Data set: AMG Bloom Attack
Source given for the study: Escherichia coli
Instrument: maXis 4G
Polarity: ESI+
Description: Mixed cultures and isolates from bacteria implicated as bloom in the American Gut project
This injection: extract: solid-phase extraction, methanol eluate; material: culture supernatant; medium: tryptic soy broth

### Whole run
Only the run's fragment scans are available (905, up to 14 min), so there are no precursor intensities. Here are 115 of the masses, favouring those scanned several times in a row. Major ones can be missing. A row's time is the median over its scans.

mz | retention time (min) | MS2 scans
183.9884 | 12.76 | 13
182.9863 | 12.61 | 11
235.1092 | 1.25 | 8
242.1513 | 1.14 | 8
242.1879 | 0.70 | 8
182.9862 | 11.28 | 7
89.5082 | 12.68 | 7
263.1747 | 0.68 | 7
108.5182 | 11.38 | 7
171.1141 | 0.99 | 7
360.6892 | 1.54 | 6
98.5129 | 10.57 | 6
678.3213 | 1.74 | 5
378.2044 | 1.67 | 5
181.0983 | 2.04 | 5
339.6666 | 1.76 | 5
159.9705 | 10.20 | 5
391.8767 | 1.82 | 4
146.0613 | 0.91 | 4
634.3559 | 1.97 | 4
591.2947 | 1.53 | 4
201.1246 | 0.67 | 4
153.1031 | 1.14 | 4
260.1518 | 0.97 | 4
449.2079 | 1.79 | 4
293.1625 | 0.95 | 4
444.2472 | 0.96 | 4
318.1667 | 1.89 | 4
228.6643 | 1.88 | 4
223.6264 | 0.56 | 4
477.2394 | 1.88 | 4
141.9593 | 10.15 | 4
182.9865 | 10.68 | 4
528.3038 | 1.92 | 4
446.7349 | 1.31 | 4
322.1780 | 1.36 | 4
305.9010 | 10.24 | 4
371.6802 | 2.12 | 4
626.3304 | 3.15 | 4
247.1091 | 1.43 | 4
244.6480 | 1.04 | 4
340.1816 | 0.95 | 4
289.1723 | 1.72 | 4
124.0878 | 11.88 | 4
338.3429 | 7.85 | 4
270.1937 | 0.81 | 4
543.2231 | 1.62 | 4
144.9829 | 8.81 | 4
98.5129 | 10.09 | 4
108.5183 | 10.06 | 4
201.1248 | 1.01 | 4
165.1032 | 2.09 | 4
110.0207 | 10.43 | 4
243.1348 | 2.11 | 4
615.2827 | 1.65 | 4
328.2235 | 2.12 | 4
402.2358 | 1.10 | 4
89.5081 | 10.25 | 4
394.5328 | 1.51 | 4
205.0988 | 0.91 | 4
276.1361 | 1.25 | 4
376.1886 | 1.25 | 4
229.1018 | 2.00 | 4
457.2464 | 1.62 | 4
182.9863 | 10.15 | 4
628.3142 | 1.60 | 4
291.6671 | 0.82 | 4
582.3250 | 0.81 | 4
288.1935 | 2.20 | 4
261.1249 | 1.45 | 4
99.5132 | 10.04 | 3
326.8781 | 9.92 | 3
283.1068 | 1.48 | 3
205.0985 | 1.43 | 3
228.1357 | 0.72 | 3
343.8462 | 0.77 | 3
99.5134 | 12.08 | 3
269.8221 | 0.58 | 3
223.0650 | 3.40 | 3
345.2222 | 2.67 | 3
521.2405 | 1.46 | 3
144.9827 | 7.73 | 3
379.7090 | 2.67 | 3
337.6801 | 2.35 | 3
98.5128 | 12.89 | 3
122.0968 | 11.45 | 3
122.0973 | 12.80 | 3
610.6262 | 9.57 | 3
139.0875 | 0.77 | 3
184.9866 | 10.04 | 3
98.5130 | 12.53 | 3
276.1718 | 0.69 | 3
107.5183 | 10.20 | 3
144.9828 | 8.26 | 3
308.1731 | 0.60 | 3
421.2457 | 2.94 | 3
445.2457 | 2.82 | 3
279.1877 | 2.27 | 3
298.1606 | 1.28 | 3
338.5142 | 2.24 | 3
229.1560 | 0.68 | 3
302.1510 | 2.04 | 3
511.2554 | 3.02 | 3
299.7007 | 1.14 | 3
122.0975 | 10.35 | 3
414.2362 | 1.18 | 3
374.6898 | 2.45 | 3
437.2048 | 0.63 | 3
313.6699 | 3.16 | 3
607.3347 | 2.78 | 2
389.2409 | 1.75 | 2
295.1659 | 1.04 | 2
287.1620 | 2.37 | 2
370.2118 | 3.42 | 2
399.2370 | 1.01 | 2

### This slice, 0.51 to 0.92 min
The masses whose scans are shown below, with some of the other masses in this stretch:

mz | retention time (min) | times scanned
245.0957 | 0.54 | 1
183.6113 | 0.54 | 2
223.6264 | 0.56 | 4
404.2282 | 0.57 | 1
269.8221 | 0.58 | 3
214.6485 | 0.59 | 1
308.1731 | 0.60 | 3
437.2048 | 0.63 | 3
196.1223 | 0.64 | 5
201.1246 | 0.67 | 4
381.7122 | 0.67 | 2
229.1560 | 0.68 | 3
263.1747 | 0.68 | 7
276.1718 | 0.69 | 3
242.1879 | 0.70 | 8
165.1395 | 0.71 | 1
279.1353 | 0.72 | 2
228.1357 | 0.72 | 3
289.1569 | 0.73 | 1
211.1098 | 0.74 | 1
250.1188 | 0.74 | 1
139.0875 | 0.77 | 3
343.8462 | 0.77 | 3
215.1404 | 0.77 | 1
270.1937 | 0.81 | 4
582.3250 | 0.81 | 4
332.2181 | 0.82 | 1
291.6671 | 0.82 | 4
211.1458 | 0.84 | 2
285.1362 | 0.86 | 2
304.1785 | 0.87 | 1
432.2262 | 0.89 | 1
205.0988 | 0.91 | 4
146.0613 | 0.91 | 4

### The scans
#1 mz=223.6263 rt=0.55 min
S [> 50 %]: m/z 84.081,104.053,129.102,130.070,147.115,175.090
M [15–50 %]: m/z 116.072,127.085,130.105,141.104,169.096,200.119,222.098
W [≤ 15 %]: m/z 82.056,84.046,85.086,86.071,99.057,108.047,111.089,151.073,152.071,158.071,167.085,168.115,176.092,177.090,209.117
No confident match or formula.

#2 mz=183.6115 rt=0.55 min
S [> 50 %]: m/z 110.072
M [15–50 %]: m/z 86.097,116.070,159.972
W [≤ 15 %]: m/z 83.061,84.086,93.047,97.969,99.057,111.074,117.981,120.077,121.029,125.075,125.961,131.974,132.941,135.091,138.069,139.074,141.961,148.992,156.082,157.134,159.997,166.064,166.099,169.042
Not annotated.

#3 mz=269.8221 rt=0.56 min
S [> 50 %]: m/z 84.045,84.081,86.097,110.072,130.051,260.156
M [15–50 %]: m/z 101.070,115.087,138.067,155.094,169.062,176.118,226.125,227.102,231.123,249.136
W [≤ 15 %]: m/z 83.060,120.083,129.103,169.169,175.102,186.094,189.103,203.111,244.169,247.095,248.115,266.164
Unknown.

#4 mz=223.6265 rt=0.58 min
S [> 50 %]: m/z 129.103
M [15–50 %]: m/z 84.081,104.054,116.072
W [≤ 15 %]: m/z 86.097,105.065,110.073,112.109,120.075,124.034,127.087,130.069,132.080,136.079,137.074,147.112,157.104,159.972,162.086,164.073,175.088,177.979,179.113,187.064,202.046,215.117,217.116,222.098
Not annotated.

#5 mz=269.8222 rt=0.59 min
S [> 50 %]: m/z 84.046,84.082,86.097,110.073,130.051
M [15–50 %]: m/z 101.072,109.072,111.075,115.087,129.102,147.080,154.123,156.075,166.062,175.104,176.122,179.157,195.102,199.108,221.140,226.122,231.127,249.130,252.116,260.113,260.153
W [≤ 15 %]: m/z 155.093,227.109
No confident match or formula.

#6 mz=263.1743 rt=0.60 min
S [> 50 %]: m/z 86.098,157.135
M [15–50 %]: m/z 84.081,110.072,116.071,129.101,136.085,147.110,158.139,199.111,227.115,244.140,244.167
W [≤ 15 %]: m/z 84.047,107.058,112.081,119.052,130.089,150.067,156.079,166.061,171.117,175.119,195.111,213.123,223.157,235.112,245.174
Low-mass fragments fit 116.071 C5H10NO2+, 86.098 C5H12N+, 84.081 C5H10N+. Commonly read as 86.098 (leucine or isoleucine immonium), 84.081 (lysine or pipecolate immonium), though other structures fit.

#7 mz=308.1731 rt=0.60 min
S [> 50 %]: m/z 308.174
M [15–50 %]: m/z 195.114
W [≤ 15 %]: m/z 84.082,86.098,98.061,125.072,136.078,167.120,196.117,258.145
Best ion formula, uncertain: C14H22N5O3+. Another ion of the same compound would help confirm this.

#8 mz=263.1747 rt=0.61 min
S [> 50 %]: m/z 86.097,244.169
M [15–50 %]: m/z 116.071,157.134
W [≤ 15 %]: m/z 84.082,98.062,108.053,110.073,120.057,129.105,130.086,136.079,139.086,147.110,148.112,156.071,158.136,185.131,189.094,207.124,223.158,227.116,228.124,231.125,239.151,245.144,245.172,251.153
Low-mass fragments fit 116.071 C5H10NO2+, 86.097 C5H12N+, 84.082 C5H10N+. Commonly read as 86.097 (leucine or isoleucine immonium), though other structures fit.

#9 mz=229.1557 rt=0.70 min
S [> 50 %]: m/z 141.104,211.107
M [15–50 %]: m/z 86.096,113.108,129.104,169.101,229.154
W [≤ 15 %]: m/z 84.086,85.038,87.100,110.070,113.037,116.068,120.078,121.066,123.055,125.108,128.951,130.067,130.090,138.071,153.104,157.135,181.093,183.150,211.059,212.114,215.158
Best ion formula, uncertain: C11H21N2O3+. This scan alone may not settle the call. Some main peaks are unassigned, so the spectrum may be mixed.

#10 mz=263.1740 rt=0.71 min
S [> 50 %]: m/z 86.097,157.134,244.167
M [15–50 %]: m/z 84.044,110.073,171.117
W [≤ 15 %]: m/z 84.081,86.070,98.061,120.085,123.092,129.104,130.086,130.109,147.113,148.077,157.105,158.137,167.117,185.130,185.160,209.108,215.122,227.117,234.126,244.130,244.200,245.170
Low-mass fragments fit 123.092 C7H11N2+, 98.061 C5H8NO+, 86.097 C5H12N+, 84.081 C5H10N+. Commonly read as 86.097 (leucine or isoleucine immonium), though other structures fit.

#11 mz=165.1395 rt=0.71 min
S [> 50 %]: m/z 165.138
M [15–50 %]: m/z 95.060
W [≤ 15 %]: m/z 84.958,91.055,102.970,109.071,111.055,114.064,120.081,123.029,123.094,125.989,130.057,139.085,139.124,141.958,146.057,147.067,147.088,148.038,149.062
C10H17N2+; most likely C10H16N2 as [M+H]+. No structure assigned. (p = 0.73).
Assigned peaks: m/z 91.055 C7H7+ | m/z 95.060 C5H7N2+ | m/z 120.081 C8H10N+ | m/z 139.124 C8H15N2+ | m/z 165.138 C10H17N2+ precursor

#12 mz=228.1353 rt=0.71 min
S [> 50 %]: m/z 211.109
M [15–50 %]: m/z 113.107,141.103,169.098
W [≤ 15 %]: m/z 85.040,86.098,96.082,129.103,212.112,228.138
C10H18N3O3+; most likely C10H17N3O3 as [M+H]+. No structure assigned. (p = 0.89). Likely class: Carboxylic acids and derivatives.
Assigned peaks: m/z 85.040 C3H5N2O+ | m/z 86.098 C5H12N+ | m/z 96.082 C6H10N+ | m/z 113.107 C6H13N2+ | m/z 141.103 C7H13N2O+ | m/z 169.098 C8H13N2O2+ | m/z 211.109 C10H15N2O3+
Possible structures for C10H17N3O3 [M+H]+ (probability): 0.39 Cordycedipeptide A, CCC(C)C1NC(=O)C(CC(N)=O)NC1=O | 0.20 CC(C)CC1NC(=O)C(CC(N)=O)NC1=O | 0.41 not listed

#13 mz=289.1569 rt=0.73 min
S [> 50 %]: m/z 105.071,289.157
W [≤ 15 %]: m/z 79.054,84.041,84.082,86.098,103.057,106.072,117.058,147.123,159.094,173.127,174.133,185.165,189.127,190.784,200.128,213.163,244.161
Best ion formula, uncertain: C16H21N2O3+. (p = 0.76).
Assigned peaks: m/z 79.054 C6H7+ | m/z 86.098 C5H12N+ | m/z 105.071 C8H9+ | m/z 173.127 C8H17N2O2+ | m/z 189.127 C13H17O+ | m/z 200.128 C10H18NO3+ | m/z 289.157 C16H21N2O3+ precursor

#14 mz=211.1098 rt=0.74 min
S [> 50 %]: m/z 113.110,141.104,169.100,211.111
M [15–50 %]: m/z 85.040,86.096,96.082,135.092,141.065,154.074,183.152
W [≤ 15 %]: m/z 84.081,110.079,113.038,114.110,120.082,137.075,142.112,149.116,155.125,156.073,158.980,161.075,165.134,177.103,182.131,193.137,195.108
Comes out with scan 12, and the two masses fit one molecule, C10H17N3O3, as [M+H]+ there and [M+H-NH3]+ here. From this scan alone: Precursor loses C2H2O to 169.100. Low-mass fragments fit 149.116 C7H17O3+, 96.082 C6H10N+, 86.096 C5H12N+, 85.040 C3H5N2O+, 84.081 C5H10N+. Commonly read as 86.096 (leucine or isoleucine immonium), though other structures fit.

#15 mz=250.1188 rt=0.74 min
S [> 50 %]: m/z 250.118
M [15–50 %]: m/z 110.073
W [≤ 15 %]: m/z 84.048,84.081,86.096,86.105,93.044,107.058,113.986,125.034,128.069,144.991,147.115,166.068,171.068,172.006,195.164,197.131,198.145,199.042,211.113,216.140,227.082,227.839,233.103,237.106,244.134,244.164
Elutes with scan 12, and the two masses fit one molecule, C10H17N3O3, as [M+H]+ there and [M+Na]+ here. That would make the ion C10H17N3NaO3+.

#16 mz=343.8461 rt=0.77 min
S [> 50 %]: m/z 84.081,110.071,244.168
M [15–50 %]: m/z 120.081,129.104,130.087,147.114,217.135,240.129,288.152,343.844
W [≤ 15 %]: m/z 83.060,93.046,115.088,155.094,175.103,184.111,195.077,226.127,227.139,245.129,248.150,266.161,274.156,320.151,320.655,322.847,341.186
Low-mass fragments fit 130.087 C6H12NO2+, 84.081 C5H10N+. Commonly read as 84.081 (lysine or pipecolate immonium), though other structures fit.

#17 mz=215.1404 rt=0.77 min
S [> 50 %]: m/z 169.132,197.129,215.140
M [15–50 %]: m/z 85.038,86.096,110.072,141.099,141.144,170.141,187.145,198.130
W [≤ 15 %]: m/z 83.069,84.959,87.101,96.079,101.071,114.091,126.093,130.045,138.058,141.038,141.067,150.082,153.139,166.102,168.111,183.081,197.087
Best ion formula, uncertain: C10H19N2O3+. (p = 0.59).
Assigned peaks: m/z 85.038 C3H5N2O+ | m/z 86.096 C5H12N+ | m/z 96.079 C6H10N+ | m/z 101.071 C4H9N2O+ | m/z 114.091 C6H12NO+ | m/z 153.139 C9H17N2+ | m/z 169.132 C9H17N2O+ | m/z 187.145 C9H19N2O2+ | m/z 197.129 C10H17N2O2+ | m/z 215.140 C10H19N2O3+ precursor

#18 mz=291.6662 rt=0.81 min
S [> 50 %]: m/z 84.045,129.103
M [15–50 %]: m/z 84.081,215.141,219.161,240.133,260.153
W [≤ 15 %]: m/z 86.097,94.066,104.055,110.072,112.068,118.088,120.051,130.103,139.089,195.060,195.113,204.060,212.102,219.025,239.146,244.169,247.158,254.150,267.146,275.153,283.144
Low-mass fragments fit 86.097 C5H12N+, 84.081 C5H10N+, 84.045 C4H6NO+. Commonly read as 84.081 (lysine or pipecolate immonium), 84.045 (glutamate or glutamine fragment), though other structures fit.

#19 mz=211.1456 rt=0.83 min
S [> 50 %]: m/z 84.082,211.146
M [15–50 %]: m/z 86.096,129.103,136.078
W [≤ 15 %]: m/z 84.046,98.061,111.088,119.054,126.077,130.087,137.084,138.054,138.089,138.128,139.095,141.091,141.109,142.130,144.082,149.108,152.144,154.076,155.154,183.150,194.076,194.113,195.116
Best ion formula, uncertain: C11H19N2O2+. This scan alone may not settle the call. (p = 0.79).
Assigned peaks: m/z 84.046 C4H6NO+ | m/z 84.082 C5H10N+ | m/z 86.096 C5H12N+ | m/z 98.061 C5H8NO+ | m/z 129.103 C6H13N2O+ | m/z 130.087 C6H12NO2+ | m/z 138.054 C7H8NO2+ | m/z 138.128 C9H16N+ | m/z 141.091 C8H13O2+ | m/z 144.082 C10H10N+ | m/z 149.108 C9H13N2+ | m/z 152.144 C10H18N+ | m/z 155.154 C9H19N2+ | m/z 183.150 C10H19N2O+ | m/z 211.146 C11H19N2O2+ precursor

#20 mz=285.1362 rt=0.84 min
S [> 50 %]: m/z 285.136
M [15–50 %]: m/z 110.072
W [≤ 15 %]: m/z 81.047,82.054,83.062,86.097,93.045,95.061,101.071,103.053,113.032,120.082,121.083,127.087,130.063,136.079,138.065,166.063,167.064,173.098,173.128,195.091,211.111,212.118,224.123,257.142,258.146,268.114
[M+H]+ of C15H16N4O2; a weak lead is CYCLO(-HIS-PHE), O=C1NC(Cc2cnc[nH]2)C(=O)NC1Cc1ccccc1 or something close to it. (p = 0.68). Likely class: Carboxylic acids and derivatives.
Assigned peaks: m/z 83.062 C4H7N2+ | m/z 86.097 C5H12N+ | m/z 93.045 C5H5N2+ | m/z 95.061 C5H7N2+ | m/z 120.082 C8H10N+ | m/z 127.087 C6H11N2O+ | m/z 130.063 C9H8N+ | m/z 138.065 C6H8N3O+ | m/z 166.063 C12H8N+ | m/z 195.091 C13H11N2+ | m/z 212.118 C13H14N3+ | m/z 257.142 C14H17N4O+ | m/z 285.136 C15H17N4O2+ precursor

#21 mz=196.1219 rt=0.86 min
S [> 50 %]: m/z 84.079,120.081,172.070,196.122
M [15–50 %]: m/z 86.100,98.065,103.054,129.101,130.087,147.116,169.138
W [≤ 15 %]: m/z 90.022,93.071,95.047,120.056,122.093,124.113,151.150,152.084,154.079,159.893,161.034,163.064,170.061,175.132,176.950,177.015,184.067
Low-mass fragments fit 124.113 C8H14N+, 120.081 C8H10N+. Commonly read as 120.081 (phenylalanine immonium), though other structures fit.

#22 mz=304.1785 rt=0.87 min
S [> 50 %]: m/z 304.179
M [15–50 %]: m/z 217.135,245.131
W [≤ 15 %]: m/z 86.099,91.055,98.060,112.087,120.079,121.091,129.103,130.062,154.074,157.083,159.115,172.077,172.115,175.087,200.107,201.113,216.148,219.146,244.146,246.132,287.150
Ion formula C15H22N5O2+; adduct and structure open. (p = 1.00). Likely class: Carboxylic acids and derivatives.
Assigned peaks: m/z 91.055 C7H7+ | m/z 98.060 C5H8NO+ | m/z 112.087 C5H10N3+ | m/z 120.079 C8H10N+ | m/z 129.103 C6H13N2O+ | m/z 130.062 C4H8N3O2+ | m/z 175.087 C10H11N2O+ | m/z 200.107 C13H14NO+ | m/z 216.148 C13H18N3+ | m/z 217.135 C13H17N2O+ | m/z 244.146 C14H18N3O+ | m/z 287.150 C15H19N4O2+ | m/z 304.179 C15H22N5O2+ precursor

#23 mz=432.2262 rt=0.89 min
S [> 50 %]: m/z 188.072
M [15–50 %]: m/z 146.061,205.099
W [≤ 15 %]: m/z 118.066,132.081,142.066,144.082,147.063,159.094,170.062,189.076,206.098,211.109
[M+H]+ of C21H29N5O5; a weak lead is CC(C)CC(NC(=O)C(N)CC(N)=O)C(=O)NC(Cc1c[nH]c2ccccc12)C(=O)O or something close to it. (p = 0.52). Likely class: Polypeptides.
Assigned peaks: m/z 118.066 C8H8N+ | m/z 132.081 C9H10N+ | m/z 144.082 C10H10N+ | m/z 146.061 C9H8NO+ | m/z 188.072 C11H10NO2+ | m/z 205.099 C16H13+
Possible structures for C21H29N5O5 [M+H]+ (probability): 0.23 CC(C)CC(NC(=O)C(N)CC(N)=O)C(=O)NC(Cc1c[nH]c2ccccc12)C(=O)O | 0.07 CCC(C)C(NC(=O)C(N)CC(N)=O)C(=O)NC(Cc1c[nH]c2ccccc12)C(=O)O | 0.70 not listed

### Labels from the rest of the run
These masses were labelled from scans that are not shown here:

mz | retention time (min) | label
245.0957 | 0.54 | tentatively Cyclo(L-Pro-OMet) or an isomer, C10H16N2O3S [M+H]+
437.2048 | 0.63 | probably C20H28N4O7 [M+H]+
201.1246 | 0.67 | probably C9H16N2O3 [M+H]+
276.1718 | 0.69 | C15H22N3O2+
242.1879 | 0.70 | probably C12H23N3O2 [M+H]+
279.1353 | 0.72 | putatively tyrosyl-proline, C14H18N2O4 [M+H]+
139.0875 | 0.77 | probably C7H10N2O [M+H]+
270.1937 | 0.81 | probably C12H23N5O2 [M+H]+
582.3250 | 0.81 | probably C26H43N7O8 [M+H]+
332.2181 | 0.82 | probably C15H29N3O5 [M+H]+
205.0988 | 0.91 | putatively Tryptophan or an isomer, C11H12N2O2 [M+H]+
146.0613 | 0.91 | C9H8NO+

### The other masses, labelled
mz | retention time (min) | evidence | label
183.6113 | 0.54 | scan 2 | no label
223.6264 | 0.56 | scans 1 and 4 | no label
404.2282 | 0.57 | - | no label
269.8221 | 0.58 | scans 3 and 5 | no label
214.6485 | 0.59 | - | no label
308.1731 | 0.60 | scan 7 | tentatively C14H22N5O3+
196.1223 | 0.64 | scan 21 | no label
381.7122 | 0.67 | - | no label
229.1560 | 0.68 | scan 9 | tentatively C11H21N2O3+ (the spectrum may be mixed)
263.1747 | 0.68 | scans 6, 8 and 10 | no label
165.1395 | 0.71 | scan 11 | probably C10H16N2 [M+H]+
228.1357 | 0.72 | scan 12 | probably C10H17N3O3 [M+H]+
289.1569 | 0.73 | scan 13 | tentatively C16H21N2O3+
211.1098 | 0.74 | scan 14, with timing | probably [M+H-NH3]+ of the molecule that gives 228.1357 (C10H17N3O3)
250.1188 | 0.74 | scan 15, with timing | probably [M+Na]+ of the molecule that gives 228.1357 (C10H17N3O3)
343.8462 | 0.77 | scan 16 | no label
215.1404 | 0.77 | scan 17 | tentatively C10H19N2O3+
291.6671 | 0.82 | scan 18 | no label
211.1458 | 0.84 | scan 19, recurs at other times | tentatively C11H19N2O2+ (perhaps background, or a peak's tail)
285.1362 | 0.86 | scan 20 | tentatively CYCLO(-HIS-PHE) or an isomer, C15H16N4O2 [M+H]+
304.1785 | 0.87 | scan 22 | C15H22N5O2+
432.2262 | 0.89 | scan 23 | tentatively CC(C)CC(NC(=O)C(N)CC(N)=O)C(=O)NC(Cc1c[nH]c2ccccc12)C(=O)O or an isomer, C21H29N5O5 [M+H]+

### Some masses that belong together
- At 0.72 min, 3 masses probably come from one molecule, C10H17N3O3: 228.1357 [M+H]+, 250.1188 [M+Na]+ and 211.1098 [M+H-NH3]+.